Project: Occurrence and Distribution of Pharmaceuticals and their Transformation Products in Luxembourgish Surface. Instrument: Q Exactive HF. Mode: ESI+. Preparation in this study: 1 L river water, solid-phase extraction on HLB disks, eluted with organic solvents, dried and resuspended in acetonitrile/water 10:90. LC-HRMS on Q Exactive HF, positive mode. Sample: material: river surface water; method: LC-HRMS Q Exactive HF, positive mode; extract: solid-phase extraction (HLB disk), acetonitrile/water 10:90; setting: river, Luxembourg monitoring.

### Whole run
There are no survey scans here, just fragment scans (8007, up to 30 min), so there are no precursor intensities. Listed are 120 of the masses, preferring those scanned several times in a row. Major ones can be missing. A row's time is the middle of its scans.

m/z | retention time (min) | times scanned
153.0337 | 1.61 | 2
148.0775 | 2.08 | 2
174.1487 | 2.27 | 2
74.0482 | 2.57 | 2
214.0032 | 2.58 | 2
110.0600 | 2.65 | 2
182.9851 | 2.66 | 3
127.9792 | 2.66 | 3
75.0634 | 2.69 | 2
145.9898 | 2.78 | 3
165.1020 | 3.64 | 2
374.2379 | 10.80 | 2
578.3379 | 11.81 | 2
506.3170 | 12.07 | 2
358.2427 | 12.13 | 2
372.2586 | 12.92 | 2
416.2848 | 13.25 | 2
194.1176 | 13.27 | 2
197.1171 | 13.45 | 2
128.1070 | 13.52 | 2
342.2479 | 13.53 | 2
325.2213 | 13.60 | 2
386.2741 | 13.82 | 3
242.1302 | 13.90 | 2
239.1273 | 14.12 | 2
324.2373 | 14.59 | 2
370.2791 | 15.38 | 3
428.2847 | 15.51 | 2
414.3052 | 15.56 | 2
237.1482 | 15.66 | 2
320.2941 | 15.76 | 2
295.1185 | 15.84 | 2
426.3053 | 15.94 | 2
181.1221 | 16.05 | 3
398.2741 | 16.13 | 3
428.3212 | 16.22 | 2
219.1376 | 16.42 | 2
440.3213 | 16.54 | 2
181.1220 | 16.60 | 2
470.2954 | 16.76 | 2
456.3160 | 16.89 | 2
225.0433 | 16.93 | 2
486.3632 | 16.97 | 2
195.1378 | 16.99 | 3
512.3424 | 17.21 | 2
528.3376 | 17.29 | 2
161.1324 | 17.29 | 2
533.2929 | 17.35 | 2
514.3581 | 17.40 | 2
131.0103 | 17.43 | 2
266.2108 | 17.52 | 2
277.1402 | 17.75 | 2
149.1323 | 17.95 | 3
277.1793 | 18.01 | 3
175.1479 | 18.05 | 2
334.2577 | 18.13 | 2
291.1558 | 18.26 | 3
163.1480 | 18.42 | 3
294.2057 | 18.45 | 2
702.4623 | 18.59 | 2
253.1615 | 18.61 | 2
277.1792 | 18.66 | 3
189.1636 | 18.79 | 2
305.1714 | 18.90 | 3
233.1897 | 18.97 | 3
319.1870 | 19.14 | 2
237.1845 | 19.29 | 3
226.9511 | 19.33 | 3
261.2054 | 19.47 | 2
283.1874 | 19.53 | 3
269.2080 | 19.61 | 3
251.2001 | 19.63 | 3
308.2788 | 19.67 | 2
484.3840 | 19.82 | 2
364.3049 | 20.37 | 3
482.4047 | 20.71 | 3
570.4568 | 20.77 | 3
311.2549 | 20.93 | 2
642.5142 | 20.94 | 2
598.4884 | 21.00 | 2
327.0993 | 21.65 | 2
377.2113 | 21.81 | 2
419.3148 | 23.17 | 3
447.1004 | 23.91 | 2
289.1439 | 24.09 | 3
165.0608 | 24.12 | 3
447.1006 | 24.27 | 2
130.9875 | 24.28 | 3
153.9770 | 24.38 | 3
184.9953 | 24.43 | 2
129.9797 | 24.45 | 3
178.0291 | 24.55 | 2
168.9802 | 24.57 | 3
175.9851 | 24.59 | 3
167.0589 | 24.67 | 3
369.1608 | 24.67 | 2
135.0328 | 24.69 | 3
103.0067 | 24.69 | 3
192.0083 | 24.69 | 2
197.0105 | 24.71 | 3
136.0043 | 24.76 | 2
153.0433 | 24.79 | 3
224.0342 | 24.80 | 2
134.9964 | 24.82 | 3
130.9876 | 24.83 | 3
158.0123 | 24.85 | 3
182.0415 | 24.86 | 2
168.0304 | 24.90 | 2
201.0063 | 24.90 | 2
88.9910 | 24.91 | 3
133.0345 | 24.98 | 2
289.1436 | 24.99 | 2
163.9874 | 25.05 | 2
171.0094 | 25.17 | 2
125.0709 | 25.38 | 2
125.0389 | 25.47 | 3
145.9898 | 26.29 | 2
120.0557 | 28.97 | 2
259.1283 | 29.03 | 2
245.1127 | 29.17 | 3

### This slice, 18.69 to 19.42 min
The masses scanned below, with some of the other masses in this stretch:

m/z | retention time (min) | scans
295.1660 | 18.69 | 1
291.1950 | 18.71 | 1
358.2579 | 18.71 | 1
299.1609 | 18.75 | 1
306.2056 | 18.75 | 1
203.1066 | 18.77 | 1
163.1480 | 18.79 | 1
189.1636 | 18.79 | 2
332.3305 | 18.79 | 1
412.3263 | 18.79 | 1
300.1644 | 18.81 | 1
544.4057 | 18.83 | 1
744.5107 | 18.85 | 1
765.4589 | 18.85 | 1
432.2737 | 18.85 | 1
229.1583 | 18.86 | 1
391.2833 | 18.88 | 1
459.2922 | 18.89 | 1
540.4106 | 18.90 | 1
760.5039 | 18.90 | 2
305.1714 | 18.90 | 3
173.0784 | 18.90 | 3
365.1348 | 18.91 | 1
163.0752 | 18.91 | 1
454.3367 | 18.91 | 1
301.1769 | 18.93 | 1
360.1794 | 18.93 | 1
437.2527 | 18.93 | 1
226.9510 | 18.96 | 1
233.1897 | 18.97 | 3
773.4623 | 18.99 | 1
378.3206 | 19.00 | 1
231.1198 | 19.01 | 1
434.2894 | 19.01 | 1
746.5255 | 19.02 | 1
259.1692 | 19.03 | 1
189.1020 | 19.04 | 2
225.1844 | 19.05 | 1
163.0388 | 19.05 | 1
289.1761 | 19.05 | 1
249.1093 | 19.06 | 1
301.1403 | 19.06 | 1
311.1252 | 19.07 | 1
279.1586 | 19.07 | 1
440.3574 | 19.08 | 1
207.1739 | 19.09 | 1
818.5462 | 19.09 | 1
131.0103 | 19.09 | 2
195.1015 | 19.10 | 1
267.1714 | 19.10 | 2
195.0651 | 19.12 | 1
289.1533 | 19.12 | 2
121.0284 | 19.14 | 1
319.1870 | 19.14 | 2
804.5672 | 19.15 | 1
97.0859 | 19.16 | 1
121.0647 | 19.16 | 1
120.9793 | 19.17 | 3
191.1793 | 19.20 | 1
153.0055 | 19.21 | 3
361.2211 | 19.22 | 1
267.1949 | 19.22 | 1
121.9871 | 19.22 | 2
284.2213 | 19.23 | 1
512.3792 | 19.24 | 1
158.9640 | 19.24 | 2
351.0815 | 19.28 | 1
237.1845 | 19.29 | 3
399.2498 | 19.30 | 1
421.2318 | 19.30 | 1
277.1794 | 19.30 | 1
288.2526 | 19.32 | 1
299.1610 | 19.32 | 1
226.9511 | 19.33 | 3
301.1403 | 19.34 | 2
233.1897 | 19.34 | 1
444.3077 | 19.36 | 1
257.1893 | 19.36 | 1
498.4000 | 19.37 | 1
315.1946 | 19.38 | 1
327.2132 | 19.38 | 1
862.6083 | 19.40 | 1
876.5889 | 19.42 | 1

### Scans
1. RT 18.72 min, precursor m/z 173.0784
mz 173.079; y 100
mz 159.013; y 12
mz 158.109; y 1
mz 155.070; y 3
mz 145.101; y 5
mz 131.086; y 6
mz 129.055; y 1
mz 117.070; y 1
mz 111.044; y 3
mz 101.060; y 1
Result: Tentative composition C6H14NaO4+. Another ion of the same compound would help confirm this.

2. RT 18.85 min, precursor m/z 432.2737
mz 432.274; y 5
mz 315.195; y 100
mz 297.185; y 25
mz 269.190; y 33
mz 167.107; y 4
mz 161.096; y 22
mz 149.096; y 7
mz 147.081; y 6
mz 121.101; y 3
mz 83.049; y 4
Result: C25H38NO5+; most likely C25H34O5 as [M+NH4]+. No structure assigned.
Annotated peaks: 83.049 C5H7O+; 147.081 C10H11O+; 149.096 C10H13O+; 161.096 C11H13O+; 167.107 C10H15O2+; 269.190 C19H25O+; 297.185 C20H25O2+; 315.195 C20H27O3+; 432.274 C25H38NO5+ precursor

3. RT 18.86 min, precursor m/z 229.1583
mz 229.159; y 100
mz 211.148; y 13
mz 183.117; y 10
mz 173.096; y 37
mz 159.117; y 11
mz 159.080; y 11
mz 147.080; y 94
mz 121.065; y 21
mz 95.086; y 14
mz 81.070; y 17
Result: Ion formula C16H21O+; adduct and structure open.
Annotated peaks: 81.070 C6H9+; 95.086 C7H11+; 121.065 C8H9O+; 147.080 C10H11O+ loss of C6H10; 159.080 C11H11O+ loss of C5H10; 159.117 C12H15+ loss of C4H6O; 173.096 C12H13O+ loss of C4H8; 183.117 C14H15+ loss of C2H6O; 211.148 C16H19+ loss of H2O; 229.159 C16H21O+ precursor

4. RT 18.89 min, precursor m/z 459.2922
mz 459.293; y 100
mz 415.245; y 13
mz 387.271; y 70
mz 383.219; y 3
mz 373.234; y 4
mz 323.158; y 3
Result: C22H44NaO8+; most likely C22H44O8 as [M+Na]+. No structure assigned.
Annotated peaks: 387.271 C19H40NaO6+ loss of C3H4O2; 459.293 C22H44NaO8+ precursor
Candidates for C22H44O8 [M+Na]+, with the chance of each: CCCCCCCCCOCCOCCOCCOCCOCCOCCC(=O)O (in silico) (0.15); not listed (0.85)

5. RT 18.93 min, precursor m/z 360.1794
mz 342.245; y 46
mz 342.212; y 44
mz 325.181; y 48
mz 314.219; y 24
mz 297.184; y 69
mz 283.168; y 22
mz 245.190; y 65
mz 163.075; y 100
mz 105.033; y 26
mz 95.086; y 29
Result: Tentative composition C20H26NO5+. This scan alone may not settle the call.

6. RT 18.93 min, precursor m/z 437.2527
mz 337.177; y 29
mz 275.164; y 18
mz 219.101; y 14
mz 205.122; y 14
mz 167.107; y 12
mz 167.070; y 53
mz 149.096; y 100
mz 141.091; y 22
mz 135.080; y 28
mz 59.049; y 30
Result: Ranked ion formulas (unconfirmed): C24H37O7+ 0.58. If right, neutral C24H36O7, [M+H]+. Under C24H37O7+: assigned product ions: 275.164 C17H23O3+, 219.101 C13H15O3+, 205.122 C13H17O2+, 167.107 C10H15O2+, 167.070 C9H11O3+, 149.096 C10H13O+, 141.091 C8H13O2+, 135.080 C9H11O+, 59.049 C3H7O+. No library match.

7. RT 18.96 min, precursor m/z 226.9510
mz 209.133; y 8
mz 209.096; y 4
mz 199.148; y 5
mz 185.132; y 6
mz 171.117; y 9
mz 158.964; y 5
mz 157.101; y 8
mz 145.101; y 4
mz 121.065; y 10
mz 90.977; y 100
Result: Reads as salt cluster ion. This scan alone may not settle the call.

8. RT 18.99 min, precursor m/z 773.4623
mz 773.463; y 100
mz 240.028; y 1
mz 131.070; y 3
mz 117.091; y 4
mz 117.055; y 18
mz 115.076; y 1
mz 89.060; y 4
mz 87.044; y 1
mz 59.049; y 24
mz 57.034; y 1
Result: Low-mass fragments fit 117.055 C5H9O3+, 89.060 C4H9O2+, 87.044 C4H7O2+, 59.049 C3H7O+, 57.034 C3H5O+. Possible markers: 89.060 (polyethylene glycol unit). No confident formula. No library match.

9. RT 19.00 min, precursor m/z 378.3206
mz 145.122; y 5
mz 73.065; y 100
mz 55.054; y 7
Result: Ion formula C20H44NO5+; adduct and structure open.
Annotated peaks: 55.054 C4H7+; 73.065 C4H9O+; 145.122 C8H17O2+
Candidates, with the chance of each: 1,6,11,16,21-pentaoxacyclopentacosane, C1CCOCCCCOCCCCOCCCCOCCCCOC1 as [M+NH4]+ (0.49); 4-[4-[4-[4-(4-aminobutoxy)butoxy]butoxy]butoxy]butan-1-ol, NCCCCOCCCCOCCCCOCCCCOCCCCO as [M+H]+ (0.06); not listed (0.45)

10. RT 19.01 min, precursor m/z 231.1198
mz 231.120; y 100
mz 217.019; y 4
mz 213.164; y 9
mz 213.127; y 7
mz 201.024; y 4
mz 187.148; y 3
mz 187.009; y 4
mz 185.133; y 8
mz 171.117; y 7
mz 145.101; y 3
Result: Low-mass fragments fit 171.117 C13H15+, 145.101 C11H13+. No confident formula. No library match.

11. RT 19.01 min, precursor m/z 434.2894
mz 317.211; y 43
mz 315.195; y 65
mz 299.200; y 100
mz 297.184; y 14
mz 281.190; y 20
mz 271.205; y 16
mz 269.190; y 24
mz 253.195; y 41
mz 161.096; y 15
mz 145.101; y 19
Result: C25H40NO5+; most likely C25H36O5 as [M+NH4]+. No structure assigned. Class: Prenol lipids.
Annotated peaks: 145.101 C11H13+; 161.096 C11H13O+; 253.195 C19H25+; 269.190 C19H25O+; 271.205 C19H27O+; 299.200 C20H27O2+; 315.195 C20H27O3+; 317.211 C20H29O3+

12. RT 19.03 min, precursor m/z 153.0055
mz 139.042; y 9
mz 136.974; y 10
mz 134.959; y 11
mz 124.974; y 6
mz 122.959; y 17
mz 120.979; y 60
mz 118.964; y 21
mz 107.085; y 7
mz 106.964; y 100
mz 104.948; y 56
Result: Reads as inorganic or metal-containing ion.

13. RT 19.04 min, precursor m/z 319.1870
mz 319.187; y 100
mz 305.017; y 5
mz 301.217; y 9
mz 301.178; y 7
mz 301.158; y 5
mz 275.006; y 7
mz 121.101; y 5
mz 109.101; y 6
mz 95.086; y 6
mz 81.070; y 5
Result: Mass differences fit H2O to 301.178. Low-mass fragments fit 121.101 C9H13+, 109.101 C8H13+, 95.086 C7H11+, 81.070 C6H9+. No confident formula. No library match.

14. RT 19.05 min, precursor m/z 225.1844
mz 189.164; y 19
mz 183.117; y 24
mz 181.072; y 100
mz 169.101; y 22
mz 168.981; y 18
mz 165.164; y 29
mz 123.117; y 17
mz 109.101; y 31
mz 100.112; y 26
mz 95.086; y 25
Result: Ion formula C14H25O2+; adduct and structure open.
Annotated peaks: 95.086 C7H11+; 109.101 C8H13+; 123.117 C9H15+; 165.164 C12H21+ loss of C2H4O2; 189.164 C14H21+ loss of 2 H2O

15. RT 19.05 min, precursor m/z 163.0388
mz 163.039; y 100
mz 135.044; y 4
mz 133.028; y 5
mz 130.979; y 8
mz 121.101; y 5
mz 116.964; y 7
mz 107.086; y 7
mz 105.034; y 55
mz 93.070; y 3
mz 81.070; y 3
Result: Tentative composition C9H7O3+.
Annotated peaks: 105.034 C7H5O+ loss of C2H2O2; 133.028 C8H5O2+ loss of CH2O; 135.044 C8H7O2+ loss of CO; 163.039 C9H7O3+ precursor

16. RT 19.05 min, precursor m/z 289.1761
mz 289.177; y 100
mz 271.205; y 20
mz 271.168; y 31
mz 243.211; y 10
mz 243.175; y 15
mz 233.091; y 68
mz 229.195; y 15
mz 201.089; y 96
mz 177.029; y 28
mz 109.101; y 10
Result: Tentative composition C13H25N2O5+. The call may need more than this one scan.

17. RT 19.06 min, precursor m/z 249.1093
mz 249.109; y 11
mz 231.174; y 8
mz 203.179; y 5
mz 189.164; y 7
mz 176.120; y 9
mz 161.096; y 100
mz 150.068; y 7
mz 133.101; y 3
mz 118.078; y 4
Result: Tentative composition C12H18NaO4+. The call may need more than this one scan.
Annotated peaks: 161.096 C11H13O+; 249.109 C12H18NaO4+ precursor

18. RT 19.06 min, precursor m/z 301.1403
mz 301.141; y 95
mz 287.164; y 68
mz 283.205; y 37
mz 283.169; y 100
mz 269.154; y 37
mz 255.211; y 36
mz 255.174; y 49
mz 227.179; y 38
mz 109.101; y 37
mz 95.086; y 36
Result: Tentative composition C16H22NaO4+.
Annotated peaks: 95.086 C7H11+; 109.101 C8H13+; 301.141 C16H22NaO4+ precursor

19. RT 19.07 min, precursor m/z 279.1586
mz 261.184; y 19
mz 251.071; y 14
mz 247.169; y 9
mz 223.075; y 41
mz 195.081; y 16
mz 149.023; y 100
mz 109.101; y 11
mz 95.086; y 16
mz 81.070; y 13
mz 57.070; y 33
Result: C16H23O4+; most likely C16H22O4 as [M+H]+. No structure assigned. Class: Benzene and substituted derivatives.
Annotated peaks: 57.070 C4H9+; 81.070 C6H9+; 95.086 C7H11+; 109.101 C8H13+; 149.023 C8H5O3+; 195.081 C14H11O+
Candidates for C16H22O4 [M+H]+, with the chance of each: Dibutyl phthalate, CCCCOC(=O)c1ccccc1C(=O)OCCCC (0.26); Diisobutyl phthalate, CC(C)COC(=O)c1ccccc1C(=O)OCC(C)C (0.05); not listed (0.69)

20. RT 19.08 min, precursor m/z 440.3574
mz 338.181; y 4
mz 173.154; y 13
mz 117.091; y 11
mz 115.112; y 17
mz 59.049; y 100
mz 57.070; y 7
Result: C22H50NO7+; most likely C22H46O7 as [M+NH4]+. No structure assigned.
Annotated peaks: 57.070 C4H9+; 59.049 C3H7O+; 115.112 C7H15O+; 117.091 C6H13O2+; 173.154 C10H21O2+
Candidates for C22H46O7 [M+NH4]+, with the chance of each: CCCCOCC(C)OCC(C)OCC(C)OCC(C)OCC(C)OCC(C)O (0.44); CCCCOC(C)COC(C)COC(C)COC(C)COC(C)COC(C)CO (0.14); CC(C)COC(C)COC(C)COC(C)COC(C)COC(C)COC(C)CO (0.05); not listed (0.37)

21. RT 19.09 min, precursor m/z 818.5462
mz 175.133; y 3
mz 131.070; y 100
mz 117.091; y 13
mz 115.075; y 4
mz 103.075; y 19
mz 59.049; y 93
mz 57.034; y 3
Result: Tentative composition C39H80NO16+.
Annotated peaks: 59.049 C3H7O+; 103.075 C5H11O2+; 117.091 C6H13O2+; 131.070 C6H11O3+

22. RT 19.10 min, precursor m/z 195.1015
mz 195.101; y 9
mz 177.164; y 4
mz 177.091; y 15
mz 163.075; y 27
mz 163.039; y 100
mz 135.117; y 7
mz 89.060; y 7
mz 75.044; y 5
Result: C11H15O3+; most likely C11H14O3 as [M+H]+. No structure assigned. Much of the strong signal is not assigned to this ion.

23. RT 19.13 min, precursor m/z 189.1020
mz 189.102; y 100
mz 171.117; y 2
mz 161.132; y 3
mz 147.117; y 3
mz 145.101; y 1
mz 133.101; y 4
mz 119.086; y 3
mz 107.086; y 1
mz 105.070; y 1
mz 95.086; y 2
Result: Tentative composition C11H13N2O+.
Annotated peaks: 95.086 C7H11+ loss of C4H2N2O; 105.070 C8H9+ loss of C3H4N2O; 107.086 C8H11+ loss of C3H2N2O; 119.086 C9H11+ loss of C2H2N2O; 133.101 C10H13+ loss of CN2O; 189.102 C11H13N2O+ precursor
Candidates for C11H12N2O [M+H]+, with the chance of each: Antipyrine, Cc1cc(=O)n(-c2ccccc2)n1C (0.20); not listed (0.80)

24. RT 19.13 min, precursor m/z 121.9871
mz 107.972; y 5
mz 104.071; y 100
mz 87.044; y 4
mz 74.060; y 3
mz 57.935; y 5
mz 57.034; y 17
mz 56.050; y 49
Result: Reads as inorganic or metal-containing ion. This scan alone may not settle the call.

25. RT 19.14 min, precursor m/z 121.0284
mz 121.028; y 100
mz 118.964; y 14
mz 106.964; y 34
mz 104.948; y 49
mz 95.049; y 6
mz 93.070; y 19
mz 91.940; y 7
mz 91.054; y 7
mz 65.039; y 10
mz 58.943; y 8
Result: Tentative composition C7H5O2+.

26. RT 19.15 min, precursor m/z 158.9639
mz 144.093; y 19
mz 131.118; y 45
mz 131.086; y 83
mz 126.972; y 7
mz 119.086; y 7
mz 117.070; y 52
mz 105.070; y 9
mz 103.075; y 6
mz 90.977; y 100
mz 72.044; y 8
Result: Reads as salt cluster ion. This scan alone may not settle the call.

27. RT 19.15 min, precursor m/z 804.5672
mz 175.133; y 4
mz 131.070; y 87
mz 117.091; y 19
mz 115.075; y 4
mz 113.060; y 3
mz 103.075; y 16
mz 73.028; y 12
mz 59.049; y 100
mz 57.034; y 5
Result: Tentatively CC(O)COC(C)COC(C)COC(C)COC(C)COC(C)COC(C)COC(C)COC(C)COC(C)COC(C)COC(C)COCCC(=O)O (C39H78O15, [M+NH4]+).
Annotated peaks: 57.034 C3H5O+; 59.049 C3H7O+; 73.028 C3H5O2+; 103.075 C5H11O2+; 117.091 C6H13O2+; 131.070 C6H11O3+
Candidates for C39H78O15 [M+NH4]+, with the chance of each: CC(O)COC(C)COC(C)COC(C)COC(C)COC(C)COC(C)COC(C)COC(C)COC(C)COC(C)COC(C)COCCC(=O)O (0.65); not listed (0.35)

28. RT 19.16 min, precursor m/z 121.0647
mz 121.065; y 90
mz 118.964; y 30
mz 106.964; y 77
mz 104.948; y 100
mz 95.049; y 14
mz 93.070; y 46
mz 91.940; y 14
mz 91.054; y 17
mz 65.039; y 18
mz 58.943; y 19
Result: Tentative composition C8H9O+.

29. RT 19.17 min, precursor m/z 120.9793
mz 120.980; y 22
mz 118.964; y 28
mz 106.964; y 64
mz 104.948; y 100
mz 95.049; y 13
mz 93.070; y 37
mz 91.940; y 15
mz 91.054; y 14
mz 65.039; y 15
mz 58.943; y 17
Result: Reads as inorganic or metal-containing ion.

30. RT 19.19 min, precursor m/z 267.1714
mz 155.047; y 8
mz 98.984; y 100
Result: [M+H]+ of C12H27O4P, probably Tributyl phosphate, CCCCOP(=O)(OCCCC)OCCCC. Class: Organic phosphoric acids and derivatives.
Annotated peaks: 98.984 H4O4P+; 155.047 C4H12O4P+
Candidates for C12H27O4P [M+H]+, with the chance of each: Tributyl phosphate, CCCCOP(=O)(OCCCC)OCCCC (0.74); not listed (0.26)

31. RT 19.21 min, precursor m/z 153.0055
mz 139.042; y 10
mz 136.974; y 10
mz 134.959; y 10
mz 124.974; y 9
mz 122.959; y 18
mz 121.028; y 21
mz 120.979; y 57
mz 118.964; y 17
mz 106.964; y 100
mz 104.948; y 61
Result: Reads as inorganic or metal-containing ion.

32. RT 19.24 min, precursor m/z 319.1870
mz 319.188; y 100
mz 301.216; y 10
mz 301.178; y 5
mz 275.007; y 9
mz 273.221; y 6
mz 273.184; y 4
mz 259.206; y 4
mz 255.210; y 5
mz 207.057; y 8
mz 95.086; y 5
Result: Mass differences fit H2O to 301.178. Low-mass fragments fit 95.086 C7H11+. No confident formula. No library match.

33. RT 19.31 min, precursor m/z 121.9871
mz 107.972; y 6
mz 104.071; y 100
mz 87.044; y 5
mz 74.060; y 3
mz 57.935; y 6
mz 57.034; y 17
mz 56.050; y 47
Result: Reads as inorganic or metal-containing ion. This scan alone may not settle the call.

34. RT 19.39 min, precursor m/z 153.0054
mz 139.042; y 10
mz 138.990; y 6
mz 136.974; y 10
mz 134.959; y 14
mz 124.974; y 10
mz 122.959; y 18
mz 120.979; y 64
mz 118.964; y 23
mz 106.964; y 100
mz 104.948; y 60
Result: Reads as inorganic or metal-containing ion.

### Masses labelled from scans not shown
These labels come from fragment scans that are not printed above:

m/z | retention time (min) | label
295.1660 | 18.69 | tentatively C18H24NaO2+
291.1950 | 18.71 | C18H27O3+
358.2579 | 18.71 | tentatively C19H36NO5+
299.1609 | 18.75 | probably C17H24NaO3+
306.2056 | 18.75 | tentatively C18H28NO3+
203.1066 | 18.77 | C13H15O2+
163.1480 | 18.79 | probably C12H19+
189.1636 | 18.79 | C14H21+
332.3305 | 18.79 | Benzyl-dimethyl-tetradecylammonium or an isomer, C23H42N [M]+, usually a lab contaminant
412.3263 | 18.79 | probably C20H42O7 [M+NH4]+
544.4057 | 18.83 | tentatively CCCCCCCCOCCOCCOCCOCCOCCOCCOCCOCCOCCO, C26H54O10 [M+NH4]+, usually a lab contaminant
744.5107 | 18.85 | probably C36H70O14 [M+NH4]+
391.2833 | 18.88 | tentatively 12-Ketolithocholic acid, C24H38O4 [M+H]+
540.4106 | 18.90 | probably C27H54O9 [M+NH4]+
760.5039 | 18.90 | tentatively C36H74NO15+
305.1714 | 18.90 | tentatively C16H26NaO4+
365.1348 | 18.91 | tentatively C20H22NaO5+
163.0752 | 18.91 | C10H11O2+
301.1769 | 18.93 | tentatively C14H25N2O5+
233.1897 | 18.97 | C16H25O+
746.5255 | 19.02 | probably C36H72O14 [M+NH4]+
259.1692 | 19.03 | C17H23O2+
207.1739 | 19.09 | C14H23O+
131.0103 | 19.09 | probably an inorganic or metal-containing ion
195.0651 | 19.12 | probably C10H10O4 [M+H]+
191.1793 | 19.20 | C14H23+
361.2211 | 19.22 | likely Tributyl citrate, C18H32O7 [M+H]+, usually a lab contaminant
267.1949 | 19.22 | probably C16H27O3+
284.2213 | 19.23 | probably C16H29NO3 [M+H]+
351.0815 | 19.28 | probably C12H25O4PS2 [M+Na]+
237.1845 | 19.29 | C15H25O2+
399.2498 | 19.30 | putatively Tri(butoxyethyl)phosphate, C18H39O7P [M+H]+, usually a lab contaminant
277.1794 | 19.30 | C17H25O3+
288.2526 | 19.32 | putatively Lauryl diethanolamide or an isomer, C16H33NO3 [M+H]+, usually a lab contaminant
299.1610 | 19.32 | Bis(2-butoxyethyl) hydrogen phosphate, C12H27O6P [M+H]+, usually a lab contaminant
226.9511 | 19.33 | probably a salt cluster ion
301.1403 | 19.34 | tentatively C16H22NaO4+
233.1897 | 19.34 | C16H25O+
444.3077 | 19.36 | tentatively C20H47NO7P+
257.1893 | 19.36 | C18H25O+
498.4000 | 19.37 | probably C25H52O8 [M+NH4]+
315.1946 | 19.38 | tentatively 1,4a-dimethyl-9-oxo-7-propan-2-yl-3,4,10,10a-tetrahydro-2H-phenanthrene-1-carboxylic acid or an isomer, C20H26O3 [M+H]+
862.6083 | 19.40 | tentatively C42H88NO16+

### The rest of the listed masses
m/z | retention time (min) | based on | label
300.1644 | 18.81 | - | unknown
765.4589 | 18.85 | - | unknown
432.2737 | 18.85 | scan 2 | probably C25H34O5 [M+NH4]+
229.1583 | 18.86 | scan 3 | C16H21O+
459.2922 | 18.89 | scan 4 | probably C22H44O8 [M+Na]+
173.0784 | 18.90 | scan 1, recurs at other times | tentatively C6H14NaO4+ (perhaps background, or a peak's tail)
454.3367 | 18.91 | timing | probably [M+NH4]+ of the molecule that gives 459.2922 (C22H44O8)
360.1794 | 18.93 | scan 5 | tentatively C20H26NO5+
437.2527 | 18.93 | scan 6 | unknown
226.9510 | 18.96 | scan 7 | probably a salt cluster ion
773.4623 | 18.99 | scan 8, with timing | probably [M+2Na-H]+ of the molecule that gives 746.5255 (C36H72O14)
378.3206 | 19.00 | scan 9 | C20H44NO5+
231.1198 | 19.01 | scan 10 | unknown
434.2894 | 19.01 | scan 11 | probably C25H36O5 [M+NH4]+
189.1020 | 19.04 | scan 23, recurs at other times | tentatively C11H13N2O+ (perhaps background, or a peak's tail)
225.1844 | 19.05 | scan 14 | C14H25O2+
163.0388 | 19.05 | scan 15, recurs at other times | tentatively C9H7O3+ (perhaps background, or a peak's tail)
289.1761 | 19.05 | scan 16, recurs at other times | tentatively C13H25N2O5+ (perhaps background, or a peak's tail)
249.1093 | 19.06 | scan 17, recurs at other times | tentatively C12H18NaO4+ (perhaps background, or a peak's tail)
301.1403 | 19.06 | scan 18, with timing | probably [M+Na]+ of the molecule that gives 279.1586 (C16H22O4)
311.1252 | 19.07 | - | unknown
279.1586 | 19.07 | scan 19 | probably C16H22O4 [M+H]+
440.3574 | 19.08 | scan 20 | probably C22H46O7 [M+NH4]+, in a PEG-type series, so probably a contaminant
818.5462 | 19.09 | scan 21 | tentatively C39H80NO16+
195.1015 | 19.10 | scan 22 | probably C11H14O3 [M+H]+ (the spectrum may be mixed)
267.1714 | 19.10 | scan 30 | likely Tributyl phosphate, C12H27O4P [M+H]+, usually a lab contaminant
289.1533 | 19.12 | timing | probably [M+Na]+ of the molecule that gives 267.1714 (likely Tributyl phosphate), usually a lab contaminant
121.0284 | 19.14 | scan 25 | tentatively C7H5O2+
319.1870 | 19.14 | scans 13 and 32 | unknown
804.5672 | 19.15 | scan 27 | tentatively CC(O)COC(C)COC(C)COC(C)COC(C)COC(C)COC(C)COC(C)COC(C)COC(C)COC(C)COC(C)COCCC(=O)O, C39H78O15 [M+NH4]+, usually a lab contaminant
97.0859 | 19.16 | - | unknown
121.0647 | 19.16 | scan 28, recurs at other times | tentatively C8H9O+ (perhaps background, or a peak's tail)
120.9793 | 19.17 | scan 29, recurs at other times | probably an inorganic or metal-containing ion (perhaps background, or a peak's tail)
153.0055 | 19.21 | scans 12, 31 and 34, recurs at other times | probably an inorganic or metal-containing ion (perhaps background, or a peak's tail)
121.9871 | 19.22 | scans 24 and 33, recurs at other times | probably an inorganic or metal-containing ion (perhaps background, or a peak's tail)
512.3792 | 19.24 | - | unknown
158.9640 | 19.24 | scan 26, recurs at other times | probably a salt cluster ion (perhaps background, or a peak's tail)
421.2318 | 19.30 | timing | probably [M+Na]+ of the molecule that gives 399.2498 (putatively Tri(butoxyethyl)phosphate), usually a lab contaminant
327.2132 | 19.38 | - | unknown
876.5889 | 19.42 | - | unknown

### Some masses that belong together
- At 18.89 min, 2 masses probably come from one molecule, C22H44O8: 459.2922 [M+Na]+ and 454.3367 [M+NH4]+.
- At 19.02 min, 2 masses probably come from one molecule, C36H72O14: 746.5255 [M+NH4]+ and 773.4623 [M+2Na-H]+.
- At 19.07 min, 2 masses probably come from one molecule, C16H22O4: 279.1586 [M+H]+ and 301.1403 [M+Na]+.
- At 19.10 min, 2 masses probably come from one molecule, likely Tributyl phosphate (C12H27O4P), usually a lab contaminant: 267.1714 [M+H]+ and 289.1533 [M+Na]+.
- At 19.30 min, 2 masses probably come from one molecule, putatively Tri(butoxyethyl)phosphate (C18H39O7P), usually a lab contaminant: 399.2498 [M+H]+ and 421.2318 [M+Na]+.